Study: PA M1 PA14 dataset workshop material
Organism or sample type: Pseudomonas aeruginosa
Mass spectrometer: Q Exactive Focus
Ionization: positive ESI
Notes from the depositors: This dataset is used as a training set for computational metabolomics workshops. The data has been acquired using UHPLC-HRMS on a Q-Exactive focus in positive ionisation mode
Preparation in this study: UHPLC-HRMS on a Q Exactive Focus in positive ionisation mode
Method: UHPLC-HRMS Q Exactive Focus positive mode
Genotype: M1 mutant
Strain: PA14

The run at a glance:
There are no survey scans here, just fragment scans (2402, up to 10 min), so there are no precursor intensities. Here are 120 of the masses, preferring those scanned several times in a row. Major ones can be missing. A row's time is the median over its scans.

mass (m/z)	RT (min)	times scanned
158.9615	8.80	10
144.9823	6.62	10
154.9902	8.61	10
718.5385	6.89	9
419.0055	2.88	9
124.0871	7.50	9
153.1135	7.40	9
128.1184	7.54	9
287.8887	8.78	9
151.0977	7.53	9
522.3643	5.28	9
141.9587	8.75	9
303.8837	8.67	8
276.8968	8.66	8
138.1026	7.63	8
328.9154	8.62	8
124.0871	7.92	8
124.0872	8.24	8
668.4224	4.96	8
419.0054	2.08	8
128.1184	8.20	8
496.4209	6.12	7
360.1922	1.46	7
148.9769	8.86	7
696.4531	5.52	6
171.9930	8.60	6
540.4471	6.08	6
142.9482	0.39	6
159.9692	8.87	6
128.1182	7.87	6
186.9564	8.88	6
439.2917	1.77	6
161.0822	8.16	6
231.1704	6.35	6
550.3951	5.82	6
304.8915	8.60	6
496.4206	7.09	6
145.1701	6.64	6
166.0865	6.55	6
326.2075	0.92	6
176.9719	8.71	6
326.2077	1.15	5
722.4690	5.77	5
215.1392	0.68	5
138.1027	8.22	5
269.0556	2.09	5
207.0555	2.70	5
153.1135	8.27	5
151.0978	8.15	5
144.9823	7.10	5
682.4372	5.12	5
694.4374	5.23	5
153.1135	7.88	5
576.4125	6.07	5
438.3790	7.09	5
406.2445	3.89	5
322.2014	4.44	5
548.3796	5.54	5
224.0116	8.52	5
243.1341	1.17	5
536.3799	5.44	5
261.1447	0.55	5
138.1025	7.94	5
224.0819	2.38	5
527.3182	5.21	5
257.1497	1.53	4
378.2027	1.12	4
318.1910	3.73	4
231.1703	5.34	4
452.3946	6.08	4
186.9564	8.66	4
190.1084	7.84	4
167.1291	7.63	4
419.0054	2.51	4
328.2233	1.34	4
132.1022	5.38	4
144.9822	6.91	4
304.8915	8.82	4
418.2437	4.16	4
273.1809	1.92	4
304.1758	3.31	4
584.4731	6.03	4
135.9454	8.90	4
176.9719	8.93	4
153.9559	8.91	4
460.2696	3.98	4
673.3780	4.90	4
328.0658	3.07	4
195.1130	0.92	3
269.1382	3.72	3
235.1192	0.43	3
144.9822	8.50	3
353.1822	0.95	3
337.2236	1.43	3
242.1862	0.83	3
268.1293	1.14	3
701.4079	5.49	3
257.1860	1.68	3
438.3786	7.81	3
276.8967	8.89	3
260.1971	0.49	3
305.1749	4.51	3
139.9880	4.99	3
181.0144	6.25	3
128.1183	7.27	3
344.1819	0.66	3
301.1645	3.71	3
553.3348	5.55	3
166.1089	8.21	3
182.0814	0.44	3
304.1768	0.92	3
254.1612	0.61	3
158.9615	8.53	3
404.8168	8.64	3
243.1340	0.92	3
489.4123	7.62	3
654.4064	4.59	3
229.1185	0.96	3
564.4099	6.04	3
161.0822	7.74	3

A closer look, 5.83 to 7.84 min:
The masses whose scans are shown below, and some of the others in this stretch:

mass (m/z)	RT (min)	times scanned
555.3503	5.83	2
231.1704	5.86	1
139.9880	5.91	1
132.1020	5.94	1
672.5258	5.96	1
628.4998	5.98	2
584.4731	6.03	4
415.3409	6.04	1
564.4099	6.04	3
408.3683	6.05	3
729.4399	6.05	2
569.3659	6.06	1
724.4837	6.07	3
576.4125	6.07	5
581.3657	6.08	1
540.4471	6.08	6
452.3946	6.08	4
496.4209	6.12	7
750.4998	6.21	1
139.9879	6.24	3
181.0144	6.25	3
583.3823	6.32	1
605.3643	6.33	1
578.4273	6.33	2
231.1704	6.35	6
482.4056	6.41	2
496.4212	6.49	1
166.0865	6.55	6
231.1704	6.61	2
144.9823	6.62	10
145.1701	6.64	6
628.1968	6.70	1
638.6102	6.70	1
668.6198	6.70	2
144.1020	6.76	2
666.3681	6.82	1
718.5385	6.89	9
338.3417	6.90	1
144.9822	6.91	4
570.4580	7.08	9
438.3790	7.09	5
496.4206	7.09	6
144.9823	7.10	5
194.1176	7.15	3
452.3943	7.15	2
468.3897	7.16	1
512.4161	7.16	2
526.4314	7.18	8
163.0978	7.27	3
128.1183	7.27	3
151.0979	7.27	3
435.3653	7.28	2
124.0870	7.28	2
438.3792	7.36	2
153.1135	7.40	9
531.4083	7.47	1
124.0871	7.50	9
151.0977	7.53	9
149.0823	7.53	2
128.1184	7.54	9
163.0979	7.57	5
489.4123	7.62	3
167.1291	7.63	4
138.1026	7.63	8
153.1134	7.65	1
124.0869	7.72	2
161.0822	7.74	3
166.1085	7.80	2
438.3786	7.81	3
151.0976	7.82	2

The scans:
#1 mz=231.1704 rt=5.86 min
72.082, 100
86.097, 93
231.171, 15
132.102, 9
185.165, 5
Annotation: [M+H]+ of ValylIsoleucine (C11H22N2O3); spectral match. CCC(C)C(NC(=O)C(N)C(C)C)C(=O)O The spectrum does not separate it from Leucylvaline (CC(C)CC(N)C(=O)NC(C(=O)O)C(C)C). Class: Organic acids and derivatives / Carboxylic acids and derivatives.
Assigned peaks: 72.082: C4H10N+ | 86.097: C5H12N+ | 132.102: C6H14NO2+ | 185.165: C10H21N2O+ | 231.171: C11H23N2O3+ precursor

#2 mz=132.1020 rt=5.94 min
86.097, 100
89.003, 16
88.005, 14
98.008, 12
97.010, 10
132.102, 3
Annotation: Likely formula C6H13NO2 ([M+H]+, ion C6H14NO2+). (p = 1.00). Class: Carboxylic acids and derivatives.
Possible structures for C6H13NO2 [M+H]+ (probability): Leucine, CC(C)CC(N)C(=O)O 13% | Isoleucine, CCC(C)C(N)C(=O)O 6% | Norleucine, CCCCC(N)C(=O)O 4% | not listed 77%
Assigned peaks: 86.097: C5H12N+ | 132.102: C6H14NO2+ precursor

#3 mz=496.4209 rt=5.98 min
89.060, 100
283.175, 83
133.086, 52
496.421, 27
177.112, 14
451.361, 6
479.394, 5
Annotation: Likely formula C26H54O7 ([M+NH4]+, ion C26H58NO7+). (p = 0.91). Class: Organooxygen compounds.
Assigned peaks: 283.175: C12H27O7+ | 479.394: C26H55O7+ | 496.421: C26H58NO7+ precursor

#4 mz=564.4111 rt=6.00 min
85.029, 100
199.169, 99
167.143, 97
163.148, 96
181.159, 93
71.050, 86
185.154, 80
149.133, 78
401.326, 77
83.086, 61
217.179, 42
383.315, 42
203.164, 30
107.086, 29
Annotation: Likely formula C29H54O9 ([M+NH4]+, ion C29H58NO9+). (p = 1.00). Class: Fatty Acyls.
Possible structures for C29H54O9 [M+NH4]+ (probability): CCCCCCCCCC(CC(=O)OC(CCCCCCCC)CC(=O)O)OC1OC(C)C(O)C(O)C1O (in silico) 7% | CCCCCCCCCC(CC(=O)O)OC(=O)CC(CCCCCCCC)OC1OC(C)C(O)C(O)C1O (in silico) 6% | not listed 87%
Assigned peaks: 71.050: C4H7O+ | 83.086: C6H11+ | 85.029: C4H5O2+ | 107.086: C8H11+ | 149.133: C11H17+ | 163.148: C12H19+ | 167.143: C11H19O+ | 181.159: C12H21O+ | 185.154: C11H21O2+ | 199.169: C12H23O2+ | 203.164: C11H23O3+ | 217.179: C12H25O3+ | 401.326: C23H45O5+

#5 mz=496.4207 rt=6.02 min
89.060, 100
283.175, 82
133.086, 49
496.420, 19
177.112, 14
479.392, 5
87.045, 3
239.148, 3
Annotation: Likely formula C26H54O7 ([M+NH4]+, ion C26H58NO7+). (p = 0.92). Class: Organooxygen compounds.
Assigned peaks: 283.175: C12H27O7+ | 496.420: C26H58NO7+ precursor

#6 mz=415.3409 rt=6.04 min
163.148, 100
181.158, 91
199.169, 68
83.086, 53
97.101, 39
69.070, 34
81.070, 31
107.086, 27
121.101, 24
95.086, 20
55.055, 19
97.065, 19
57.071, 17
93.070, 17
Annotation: Composition C24H47O5+; not identified further. (p = 0.95). Class: Fatty Acyls. Possibly formed in the source.
Assigned peaks: 55.055: C4H7+ | 57.071: C4H9+ | 69.070: C5H9+ | 81.070: C6H9+ | 83.086: C6H11+ | 93.070: C7H9+ | 95.086: C7H11+ | 97.065: C6H9O+ | 97.101: C7H13+ | 107.086: C8H11+ | 121.101: C9H13+ | 163.148: C12H19+ | 181.158: C12H21O+ | 199.169: C12H23O2+

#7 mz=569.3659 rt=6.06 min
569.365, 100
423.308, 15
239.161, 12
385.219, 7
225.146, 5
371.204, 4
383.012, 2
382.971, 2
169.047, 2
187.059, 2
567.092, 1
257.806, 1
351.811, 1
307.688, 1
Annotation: Appears at about the same time as scan 4, and together they fit one molecule, C29H54O9, as [M+NH4]+ there and [M+Na]+ here. That would make the ion C29H54NaO9+.
Assigned peaks: 169.047: C6H10NaO4+ | 187.059: C6H12NaO5+ | 225.146: C11H22NaO3+ | 239.161: C12H24NaO3+ | 371.204: C17H32NaO7+ | 423.308: C23H44NaO5+ | 569.365: C29H54NaO9+ precursor

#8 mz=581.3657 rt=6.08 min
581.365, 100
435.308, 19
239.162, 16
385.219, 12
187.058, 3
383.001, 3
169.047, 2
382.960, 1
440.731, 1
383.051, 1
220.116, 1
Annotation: Likely formula C30H54O9 ([M+Na]+, ion C30H54NaO9+). (p = 0.98). Class: Fatty Acyls.
Possible structures for C30H54O9 [M+Na]+ (probability): CCCCCCCC=CC(CC(=O)O)OC(=O)CC(CCCCCCCCC)OC1OC(C)C(O)C(O)C1O (in silico) 13% | CCCCCCC=CCCCC(CC(=O)OC(CCCCCCC)CC(=O)O)OC1OC(C)C(O)C(O)C1O 5% | not listed 82%
Assigned peaks: 169.047: C6H10NaO4+ | 187.058: C6H12NaO5+ | 239.162: C12H24NaO3+ | 385.219: C18H34NaO7+ | 435.308: C24H44NaO5+ | 581.365: C30H54NaO9+ precursor

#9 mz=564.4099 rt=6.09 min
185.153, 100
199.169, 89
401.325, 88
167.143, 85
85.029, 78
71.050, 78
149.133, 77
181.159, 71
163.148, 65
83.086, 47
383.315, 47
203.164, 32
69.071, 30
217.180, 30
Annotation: Likely formula C29H54O9 ([M+NH4]+, ion C29H58NO9+). (p = 1.00). Class: Fatty Acyls.
Possible structures for C29H54O9 [M+NH4]+ (probability): CCCCCCCCCC(CC(=O)OC(CCCCCCCC)CC(=O)O)OC1OC(C)C(O)C(O)C1O (in silico) 7% | CCCCCCCCCC(CC(=O)O)OC(=O)CC(CCCCCCCC)OC1OC(C)C(O)C(O)C1O (in silico) 6% | not listed 87%
Assigned peaks: 69.071: C5H9+ | 71.050: C4H7O+ | 83.086: C6H11+ | 85.029: C4H5O2+ | 149.133: C11H17+ | 163.148: C12H19+ | 167.143: C11H19O+ | 181.159: C12H21O+ | 185.153: C11H21O2+ | 199.169: C12H23O2+ | 203.164: C11H23O3+ | 217.180: C12H25O3+ | 383.315: C23H43O4+

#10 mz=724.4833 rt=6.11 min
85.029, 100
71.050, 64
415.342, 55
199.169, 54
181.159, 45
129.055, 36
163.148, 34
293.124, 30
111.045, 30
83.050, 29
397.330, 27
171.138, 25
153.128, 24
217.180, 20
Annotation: [M+NH4]+ of C36H66O13; a weak lead is CCCCCCCCCC(CC(=O)O)OC(=O)CC(CCCCCCCCC)OC1OC(C)C(O)C(O)C1OC1OC(C)C(O)C(O)C1O or something close to it. (p = 0.52). Class: Fatty Acyls.
Possible structures for C36H66O13 [M+NH4]+ (probability): CCCCCCCCCC(CC(=O)O)OC(=O)CC(CCCCCCCCC)OC1OC(C)C(O)C(O)C1OC1OC(C)C(O)C(O)C1O 23% | not listed 77%
Assigned peaks: 71.050: C4H7O+ | 83.050: C5H7O+ | 85.029: C4H5O2+ | 111.045: C6H7O2+ | 129.055: C6H9O3+ | 153.128: C10H17O+ | 163.148: C12H19+ | 171.138: C10H19O2+ | 181.159: C12H21O+ | 199.169: C12H23O2+ | 217.180: C12H25O3+ | 293.124: C12H21O8+ | 415.342: C24H47O5+

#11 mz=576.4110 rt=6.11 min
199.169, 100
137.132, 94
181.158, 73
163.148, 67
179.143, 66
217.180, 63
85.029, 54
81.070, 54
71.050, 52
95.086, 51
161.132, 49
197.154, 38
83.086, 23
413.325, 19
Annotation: Appears at about the same time as scan 8, and the two masses fit one molecule, C30H54O9, as [M+Na]+ there and [M+NH4]+ here. So this ion is probably C30H58NO9+.
Assigned peaks: 71.050: C4H7O+ | 81.070: C6H9+ | 83.086: C6H11+ | 85.029: C4H5O2+ | 95.086: C7H11+ | 137.132: C10H17+ | 161.132: C12H17+ | 163.148: C12H19+ | 179.143: C12H19O+ | 181.158: C12H21O+ | 197.154: C12H21O2+ | 199.169: C12H23O2+ | 217.180: C12H25O3+

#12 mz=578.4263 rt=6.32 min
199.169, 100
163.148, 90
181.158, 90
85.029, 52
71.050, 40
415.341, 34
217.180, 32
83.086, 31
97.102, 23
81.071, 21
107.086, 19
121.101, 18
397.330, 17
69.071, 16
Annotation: Likely formula C30H56O9 ([M+NH4]+, ion C30H60NO9+). (p = 1.00). Class: Fatty Acyls.
Possible structures for C30H56O9 [M+NH4]+ (probability): CCCCCCCCCC(CC(=O)O)OC(=O)CC(CCCCCCCCC)OC1OC(C)C(O)C(O)C1O 27% | not listed 73%
Assigned peaks: 69.071: C5H9+ | 71.050: C4H7O+ | 81.071: C6H9+ | 83.086: C6H11+ | 85.029: C4H5O2+ | 97.102: C7H13+ | 107.086: C8H11+ | 121.101: C9H13+ | 163.148: C12H19+ | 181.158: C12H21O+ | 199.169: C12H23O2+ | 217.180: C12H25O3+ | 415.341: C24H47O5+

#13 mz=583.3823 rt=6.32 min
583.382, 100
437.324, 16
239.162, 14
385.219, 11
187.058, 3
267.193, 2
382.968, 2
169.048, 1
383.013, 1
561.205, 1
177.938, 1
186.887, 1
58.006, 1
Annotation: Appears at about the same time as scan 12, and together they fit one molecule, C30H56O9, as [M+NH4]+ there and [M+Na]+ here. So this ion is probably C30H56NaO9+.
Possible structures for C30H56O9 [M+Na]+ (probability): CCCCCCCCCC(CC(=O)O)OC(=O)CC(CCCCCCCCC)OC1OC(C)C(O)C(O)C1O 50% | not listed 50%
Assigned peaks: 169.048: C6H10NaO4+ | 187.058: C6H12NaO5+ | 239.162: C12H24NaO3+ | 267.193: C14H28NaO3+ | 385.219: C18H34NaO7+ | 437.324: C24H46NaO5+ | 583.382: C30H56NaO9+ precursor

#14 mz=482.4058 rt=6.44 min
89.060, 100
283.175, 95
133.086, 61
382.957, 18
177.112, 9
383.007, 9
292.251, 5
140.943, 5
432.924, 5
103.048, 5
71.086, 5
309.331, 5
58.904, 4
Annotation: Likely formula C25H52O7 ([M+NH4]+, ion C25H56NO7+). (p = 0.91). Class: Organooxygen compounds.
Possible structures for C25H52O7 [M+NH4]+ (probability): CCCCCCCCCCCCCOCCOCCOCCOCCOCCOCCO 28% | CCCCCCCCCCCC(C)OCCOCCOCCOCCOCCOCCO (in silico) 6% | not listed 66%
Assigned peaks: 71.086: C5H11+ | 283.175: C12H27O7+

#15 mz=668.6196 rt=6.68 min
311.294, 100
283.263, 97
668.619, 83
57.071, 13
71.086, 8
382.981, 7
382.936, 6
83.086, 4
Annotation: Best ion formula, uncertain: C41H82NO5+.
Assigned peaks: 57.071: C4H9+ | 71.086: C5H11+ | 83.086: C6H11+ | 283.263: C18H35O2+ | 311.294: C20H39O2+ | 668.619: C41H82NO5+ precursor

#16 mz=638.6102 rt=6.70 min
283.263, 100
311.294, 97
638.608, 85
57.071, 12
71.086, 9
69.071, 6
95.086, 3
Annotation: Composition C40H80NO4+; not identified further. (p = 0.95).
Assigned peaks: 57.071: C4H9+ | 69.071: C5H9+ | 71.086: C5H11+ | 283.263: C18H35O2+ | 311.294: C20H39O2+ | 638.608: C40H80NO4+ precursor

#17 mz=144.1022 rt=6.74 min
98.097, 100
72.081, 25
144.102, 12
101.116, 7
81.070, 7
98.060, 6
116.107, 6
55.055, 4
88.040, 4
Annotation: Composition C7H14NO2+; not identified further. (p = 1.00). Class: Carboxylic acids and derivatives.
Assigned peaks: 55.055: C4H7+ | 72.081: C4H10N+ | 81.070: C6H9+ | 98.060: C5H8NO+ | 98.097: C6H12N+ | 116.107: C6H14NO+ | 144.102: C7H14NO2+ precursor

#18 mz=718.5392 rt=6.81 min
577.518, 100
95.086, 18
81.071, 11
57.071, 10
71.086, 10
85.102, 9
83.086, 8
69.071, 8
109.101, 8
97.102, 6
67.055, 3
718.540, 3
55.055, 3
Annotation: Level 3: PE 34:1 | C39H76NO8P | [M+H]+. Only the total of carbons and double bonds is known.
Assigned peaks: 57.071: C4H9+ | 69.071: C5H9+ | 71.086: C5H11+ | 81.071: C6H9+ | 83.086: C6H11+ | 85.102: C6H13+ | 95.086: C7H11+ | 97.102: C7H13+ | 109.101: C8H13+ | 718.540: C39H77NO8P+ precursor

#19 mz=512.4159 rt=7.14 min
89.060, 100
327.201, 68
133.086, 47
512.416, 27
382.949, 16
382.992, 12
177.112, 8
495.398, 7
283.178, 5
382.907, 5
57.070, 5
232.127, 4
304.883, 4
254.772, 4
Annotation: Likely formula C26H54O8 ([M+NH4]+, ion C26H58NO8+). (p = 0.94). Class: Organooxygen compounds.
Assigned peaks: 57.070: C4H9+ | 89.060: C4H9O2+ | 133.086: C6H13O3+ | 177.112: C8H17O4+ | 327.201: C14H31O8+ | 512.416: C26H58NO8+ precursor

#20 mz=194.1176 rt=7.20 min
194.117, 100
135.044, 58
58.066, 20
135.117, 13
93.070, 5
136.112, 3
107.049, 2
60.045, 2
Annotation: Composition C11H16NO2+; not identified further. (p = 1.00).
Assigned peaks: 58.066: C3H8N+ | 93.070: C7H9+ | 135.044: C8H7O2+ | 135.117: C10H15+ | 136.112: C9H14N+ | 194.117: C11H16NO2+ precursor

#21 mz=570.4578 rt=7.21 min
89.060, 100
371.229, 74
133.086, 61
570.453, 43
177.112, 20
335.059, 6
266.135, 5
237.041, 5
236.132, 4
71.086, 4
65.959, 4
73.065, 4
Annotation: Likely formula C29H60O9 ([M+NH4]+, ion C29H64NO9+). (p = 0.94). Class: Organooxygen compounds.
Possible structures for C29H60O9 [M+NH4]+ (probability): CCCCCCCCCCCC(C)OCCOCCOCCOCCOCCOCCOCCOCCO 26% | CCCCCCCCCCCCCOCCOCCOCCOCCOCCOCCOCCOCCO 14% | CCCCCCCCCCC(CC)OCCOCCOCCOCCOCCOCCOCCOCCO (in silico) 4% | CCCCCCC(CCCCCC)OCCOCCOCCOCCOCCOCCOCCOCCO (in silico) 3% | not listed 53%
Assigned peaks: 89.060: C4H9O2+ | 133.086: C6H13O3+ | 177.112: C8H17O4+ | 371.229: C16H35O9+ | 570.453: C29H64NO9+ precursor

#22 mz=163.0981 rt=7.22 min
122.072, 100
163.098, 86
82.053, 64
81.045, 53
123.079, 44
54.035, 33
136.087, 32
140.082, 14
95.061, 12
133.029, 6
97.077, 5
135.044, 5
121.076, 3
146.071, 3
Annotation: Composition C8H11N4+; not identified further. (p = 1.00).
Assigned peaks: 54.035: C3H4N+ | 81.045: C4H5N2+ | 95.061: C5H7N2+ | 97.077: C5H9N2+ | 122.072: C6H8N3+ | 123.079: C6H9N3+• | 136.087: C7H10N3+ | 163.098: C8H11N4+ precursor

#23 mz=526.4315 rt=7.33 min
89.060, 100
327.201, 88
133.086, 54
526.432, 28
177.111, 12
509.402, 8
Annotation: Likely formula C27H56O8 ([M+NH4]+, ion C27H60NO8+). (p = 0.98). Class: Organooxygen compounds.
Possible structures for C27H56O8 [M+NH4]+ (probability): CCCCCCCCCCCCCOCCOCCOCCOCCOCCOCCOCCO 19% | CCCCCCCCCCCC(C)OCCOCCOCCOCCOCCOCCOCCO (in silico) 10% | not listed 71%
Assigned peaks: 327.201: C14H31O8+ | 526.432: C27H60NO8+ precursor

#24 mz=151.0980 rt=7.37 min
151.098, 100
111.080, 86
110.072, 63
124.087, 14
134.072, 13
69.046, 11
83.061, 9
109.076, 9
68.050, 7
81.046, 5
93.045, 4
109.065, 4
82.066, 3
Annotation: Composition C7H11N4+; not identified further. (p = 0.99).
Assigned peaks: 68.050: C4H6N+ | 69.046: C3H5N2+ | 81.046: C4H5N2+ | 83.061: C4H7N2+ | 93.045: C5H5N2+ | 109.076: C6H9N2+ | 110.072: C5H8N3+ | 124.087: C6H10N3+ | 134.072: C7H8N3+ | 151.098: C7H11N4+ precursor

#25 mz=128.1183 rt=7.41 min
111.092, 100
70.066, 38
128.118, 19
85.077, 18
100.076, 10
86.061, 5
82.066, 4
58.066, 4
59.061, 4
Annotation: Likely formula C6H13N3 ([M+H]+, ion C6H14N3+). (p = 0.91).
Possible structures for C6H13N3 [M+H]+ (probability): 2-(2-methyl-4,5-dihydroimidazol-1-yl)ethanamine, CC1=NCCN1CCN 23% | (2-methyl-1,4,5,6-tetrahydropyrimidin-6-yl)methanamine, CC1=NCCC(CN)N1 6% | 2,6-dimethyl-1,4,5,6-tetrahydropyrimidin-4-amine, CC1=NC(N)CC(C)N1 4% | not listed 67%
Assigned peaks: 58.066: C3H8N+ | 59.061: C2H7N2+ | 70.066: C4H8N+ | 82.066: C5H8N+ | 85.077: C4H9N2+ | 111.092: C6H11N2+ | 128.118: C6H14N3+ precursor

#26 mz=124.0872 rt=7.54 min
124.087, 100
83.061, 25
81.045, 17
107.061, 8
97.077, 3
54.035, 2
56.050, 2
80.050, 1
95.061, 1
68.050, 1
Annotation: Composition C6H10N3+; not identified further. (p = 1.00).
Assigned peaks: 54.035: C3H4N+ | 56.050: C3H6N+ | 68.050: C4H6N+ | 80.050: C5H6N+ | 81.045: C4H5N2+ | 83.061: C4H7N2+ | 95.061: C5H7N2+ | 97.077: C5H9N2+ | 107.061: C6H7N2+ | 124.087: C6H10N3+ precursor

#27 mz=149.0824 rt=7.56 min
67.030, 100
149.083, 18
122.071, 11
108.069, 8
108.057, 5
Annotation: Composition C7H9N4+; not identified further. (p = 1.00).
Possible structures for C7H8N4 [M+H]+ (probability): (2,6-dimethylpyrimidin-4-yl)cyanamide, Cc1cc(NC#N)nc(C)n1 44% | (4,6-Dimethylpyrimidin-2-yl)cyanamide, Cc1cc(C)nc(NC#N)n1 12% | 5,7-dimethyl-[1,2,4]triazolo[1,5-a]pyrimidine, Cc1cc(C)n2ncnc2n1 9% | not listed 35%
Assigned peaks: 67.030: C3H3N2+ | 108.057: C5H6N3+ | 122.071: C6H8N3+ | 149.083: C7H9N4+ precursor

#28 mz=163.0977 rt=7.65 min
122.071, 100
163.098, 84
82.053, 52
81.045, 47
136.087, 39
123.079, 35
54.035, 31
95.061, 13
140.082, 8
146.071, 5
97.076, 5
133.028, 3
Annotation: Composition C8H11N4+; not identified further. (p = 1.00).
Assigned peaks: 54.035: C3H4N+ | 81.045: C4H5N2+ | 95.061: C5H7N2+ | 97.076: C5H9N2+ | 122.071: C6H8N3+ | 123.079: C6H9N3+• | 136.087: C7H10N3+ | 146.071: C8H8N3+ | 163.098: C8H11N4+ precursor

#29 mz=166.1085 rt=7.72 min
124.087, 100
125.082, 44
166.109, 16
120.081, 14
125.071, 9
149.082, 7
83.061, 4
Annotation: Composition C7H12N5+; not identified further. (p = 1.00). Class: Diazines.
Assigned peaks: 124.087: C6H10N3+ | 125.082: C5H9N4+ | 149.082: C7H9N4+ | 166.109: C7H12N5+ precursor

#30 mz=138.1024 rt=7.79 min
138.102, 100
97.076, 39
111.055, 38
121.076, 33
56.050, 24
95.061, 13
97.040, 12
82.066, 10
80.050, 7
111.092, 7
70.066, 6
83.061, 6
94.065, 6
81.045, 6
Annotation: Composition C7H12N3+; not identified further. (p = 1.00).
Assigned peaks: 56.050: C3H6N+ | 70.066: C4H8N+ | 80.050: C5H6N+ | 81.045: C4H5N2+ | 82.066: C5H8N+ | 83.061: C4H7N2+ | 94.065: C6H8N+ | 95.061: C5H7N2+ | 97.076: C5H9N2+ | 111.092: C6H11N2+ | 121.076: C7H9N2+ | 138.102: C7H12N3+ precursor

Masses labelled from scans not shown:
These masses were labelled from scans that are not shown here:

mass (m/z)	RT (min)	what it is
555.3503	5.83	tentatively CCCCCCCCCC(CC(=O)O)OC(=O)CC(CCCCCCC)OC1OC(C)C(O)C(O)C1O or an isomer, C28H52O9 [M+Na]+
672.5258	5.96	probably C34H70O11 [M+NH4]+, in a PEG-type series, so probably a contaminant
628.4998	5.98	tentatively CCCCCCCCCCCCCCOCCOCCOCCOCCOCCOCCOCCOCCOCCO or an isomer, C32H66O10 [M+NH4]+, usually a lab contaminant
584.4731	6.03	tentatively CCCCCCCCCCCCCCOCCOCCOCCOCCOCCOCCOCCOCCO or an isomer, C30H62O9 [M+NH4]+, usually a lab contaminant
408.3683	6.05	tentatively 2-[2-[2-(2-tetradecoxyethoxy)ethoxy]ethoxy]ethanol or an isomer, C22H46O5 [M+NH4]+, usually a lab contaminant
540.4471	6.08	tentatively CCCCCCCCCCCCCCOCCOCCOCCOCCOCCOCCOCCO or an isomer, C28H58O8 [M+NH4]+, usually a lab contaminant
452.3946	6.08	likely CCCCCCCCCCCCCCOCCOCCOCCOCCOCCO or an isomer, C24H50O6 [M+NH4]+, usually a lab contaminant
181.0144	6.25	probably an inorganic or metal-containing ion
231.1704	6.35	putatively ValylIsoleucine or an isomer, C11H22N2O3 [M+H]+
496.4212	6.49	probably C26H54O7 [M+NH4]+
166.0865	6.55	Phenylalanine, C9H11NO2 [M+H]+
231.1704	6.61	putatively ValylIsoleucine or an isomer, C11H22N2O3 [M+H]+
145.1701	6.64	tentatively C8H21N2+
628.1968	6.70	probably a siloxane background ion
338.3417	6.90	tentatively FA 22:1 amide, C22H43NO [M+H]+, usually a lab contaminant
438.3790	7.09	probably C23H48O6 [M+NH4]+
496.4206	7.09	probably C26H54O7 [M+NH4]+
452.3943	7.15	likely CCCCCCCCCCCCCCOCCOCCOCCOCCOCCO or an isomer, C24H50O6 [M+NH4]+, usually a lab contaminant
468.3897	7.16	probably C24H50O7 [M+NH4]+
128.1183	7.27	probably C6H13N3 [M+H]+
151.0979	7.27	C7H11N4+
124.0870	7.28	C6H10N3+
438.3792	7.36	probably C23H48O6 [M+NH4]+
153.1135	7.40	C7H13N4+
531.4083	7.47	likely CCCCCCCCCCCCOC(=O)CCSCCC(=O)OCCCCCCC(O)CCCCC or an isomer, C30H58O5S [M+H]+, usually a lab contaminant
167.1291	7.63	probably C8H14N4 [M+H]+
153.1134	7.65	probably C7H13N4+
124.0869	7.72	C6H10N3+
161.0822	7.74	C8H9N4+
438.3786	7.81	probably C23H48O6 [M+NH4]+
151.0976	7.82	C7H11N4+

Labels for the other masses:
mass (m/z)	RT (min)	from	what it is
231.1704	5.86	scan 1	putatively ValylIsoleucine or an isomer, C11H22N2O3 [M+H]+
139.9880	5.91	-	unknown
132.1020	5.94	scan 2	probably C6H13NO2 [M+H]+
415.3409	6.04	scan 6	C24H47O5+
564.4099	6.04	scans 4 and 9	probably C29H54O9 [M+NH4]+
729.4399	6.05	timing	probably [M+Na]+ of the molecule that gives 724.4837 (C36H66O13)
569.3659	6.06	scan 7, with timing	probably [M+Na]+ of the molecule that gives 564.4099 (C29H54O9)
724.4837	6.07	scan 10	tentatively CCCCCCCCCC(CC(=O)O)OC(=O)CC(CCCCCCCCC)OC1OC(C)C(O)C(O)C1OC1OC(C)C(O)C(O)C1O or an isomer, C36H66O13 [M+NH4]+
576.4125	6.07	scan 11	probably C30H54O9 [M+NH4]+
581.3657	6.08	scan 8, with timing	probably [M+Na]+ of the molecule that gives 576.4125 (C30H54O9)
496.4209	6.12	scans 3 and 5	probably C26H54O7 [M+NH4]+, in a PEG-type series, so probably a contaminant
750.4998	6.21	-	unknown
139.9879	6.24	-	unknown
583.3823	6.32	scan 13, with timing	probably [M+Na]+ of the molecule that gives 578.4273 (C30H56O9)
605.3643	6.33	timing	probably [M+2Na-H]+ of the molecule that gives 578.4273 (C30H56O9)
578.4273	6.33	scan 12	probably C30H56O9 [M+NH4]+
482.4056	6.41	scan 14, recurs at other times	probably C25H52O7 [M+NH4]+ (perhaps background, or a peak's tail)
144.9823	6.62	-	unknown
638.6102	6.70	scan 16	C40H80NO4+
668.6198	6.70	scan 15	tentatively C41H82NO5+
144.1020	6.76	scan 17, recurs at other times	C7H14NO2+ (perhaps background, or a peak's tail)
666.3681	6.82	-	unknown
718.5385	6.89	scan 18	PE 34:1, C39H76NO8P [M+H]+
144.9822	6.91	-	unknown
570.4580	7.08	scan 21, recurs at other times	probably C29H60O9 [M+NH4]+ (perhaps background, or a peak's tail)
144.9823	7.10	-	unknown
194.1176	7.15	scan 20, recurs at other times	C11H16NO2+ (perhaps background, or a peak's tail)
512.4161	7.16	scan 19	probably C26H54O8 [M+NH4]+
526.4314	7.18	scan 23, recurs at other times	probably C27H56O8 [M+NH4]+ (perhaps background, or a peak's tail)
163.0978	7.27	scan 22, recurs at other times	C8H11N4+ (perhaps background, or a peak's tail)
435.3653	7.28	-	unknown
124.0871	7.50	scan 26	C6H10N3+
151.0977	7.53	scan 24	C7H11N4+
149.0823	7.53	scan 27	C7H9N4+
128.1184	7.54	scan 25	probably C6H13N3 [M+H]+
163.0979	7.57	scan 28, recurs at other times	C8H11N4+ (perhaps background, or a peak's tail)
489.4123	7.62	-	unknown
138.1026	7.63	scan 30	C7H12N3+
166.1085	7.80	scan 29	C7H12N5+

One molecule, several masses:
- At 6.04 min, 2 masses probably come from one molecule, C29H54O9: 564.4099 [M+NH4]+ and 569.3659 [M+Na]+.
- At 6.07 min, 2 masses probably come from one molecule, tentatively CCCCCCCCCC(CC(=O)O)OC(=O)CC(CCCCCCCCC)OC1OC(C)C(O)C(O)C1OC1OC(C)C(O)C(O)C1O or an isomer (C36H66O13): 724.4837 [M+NH4]+ and 729.4399 [M+Na]+.
- At 6.07 min, 2 masses probably come from one molecule, C30H54O9: 576.4125 [M+NH4]+ and 581.3657 [M+Na]+.
- At 6.33 min, 3 masses probably come from one molecule, C30H56O9: 578.4273 [M+NH4]+, 583.3823 [M+Na]+ and 605.3643 [M+2Na-H]+.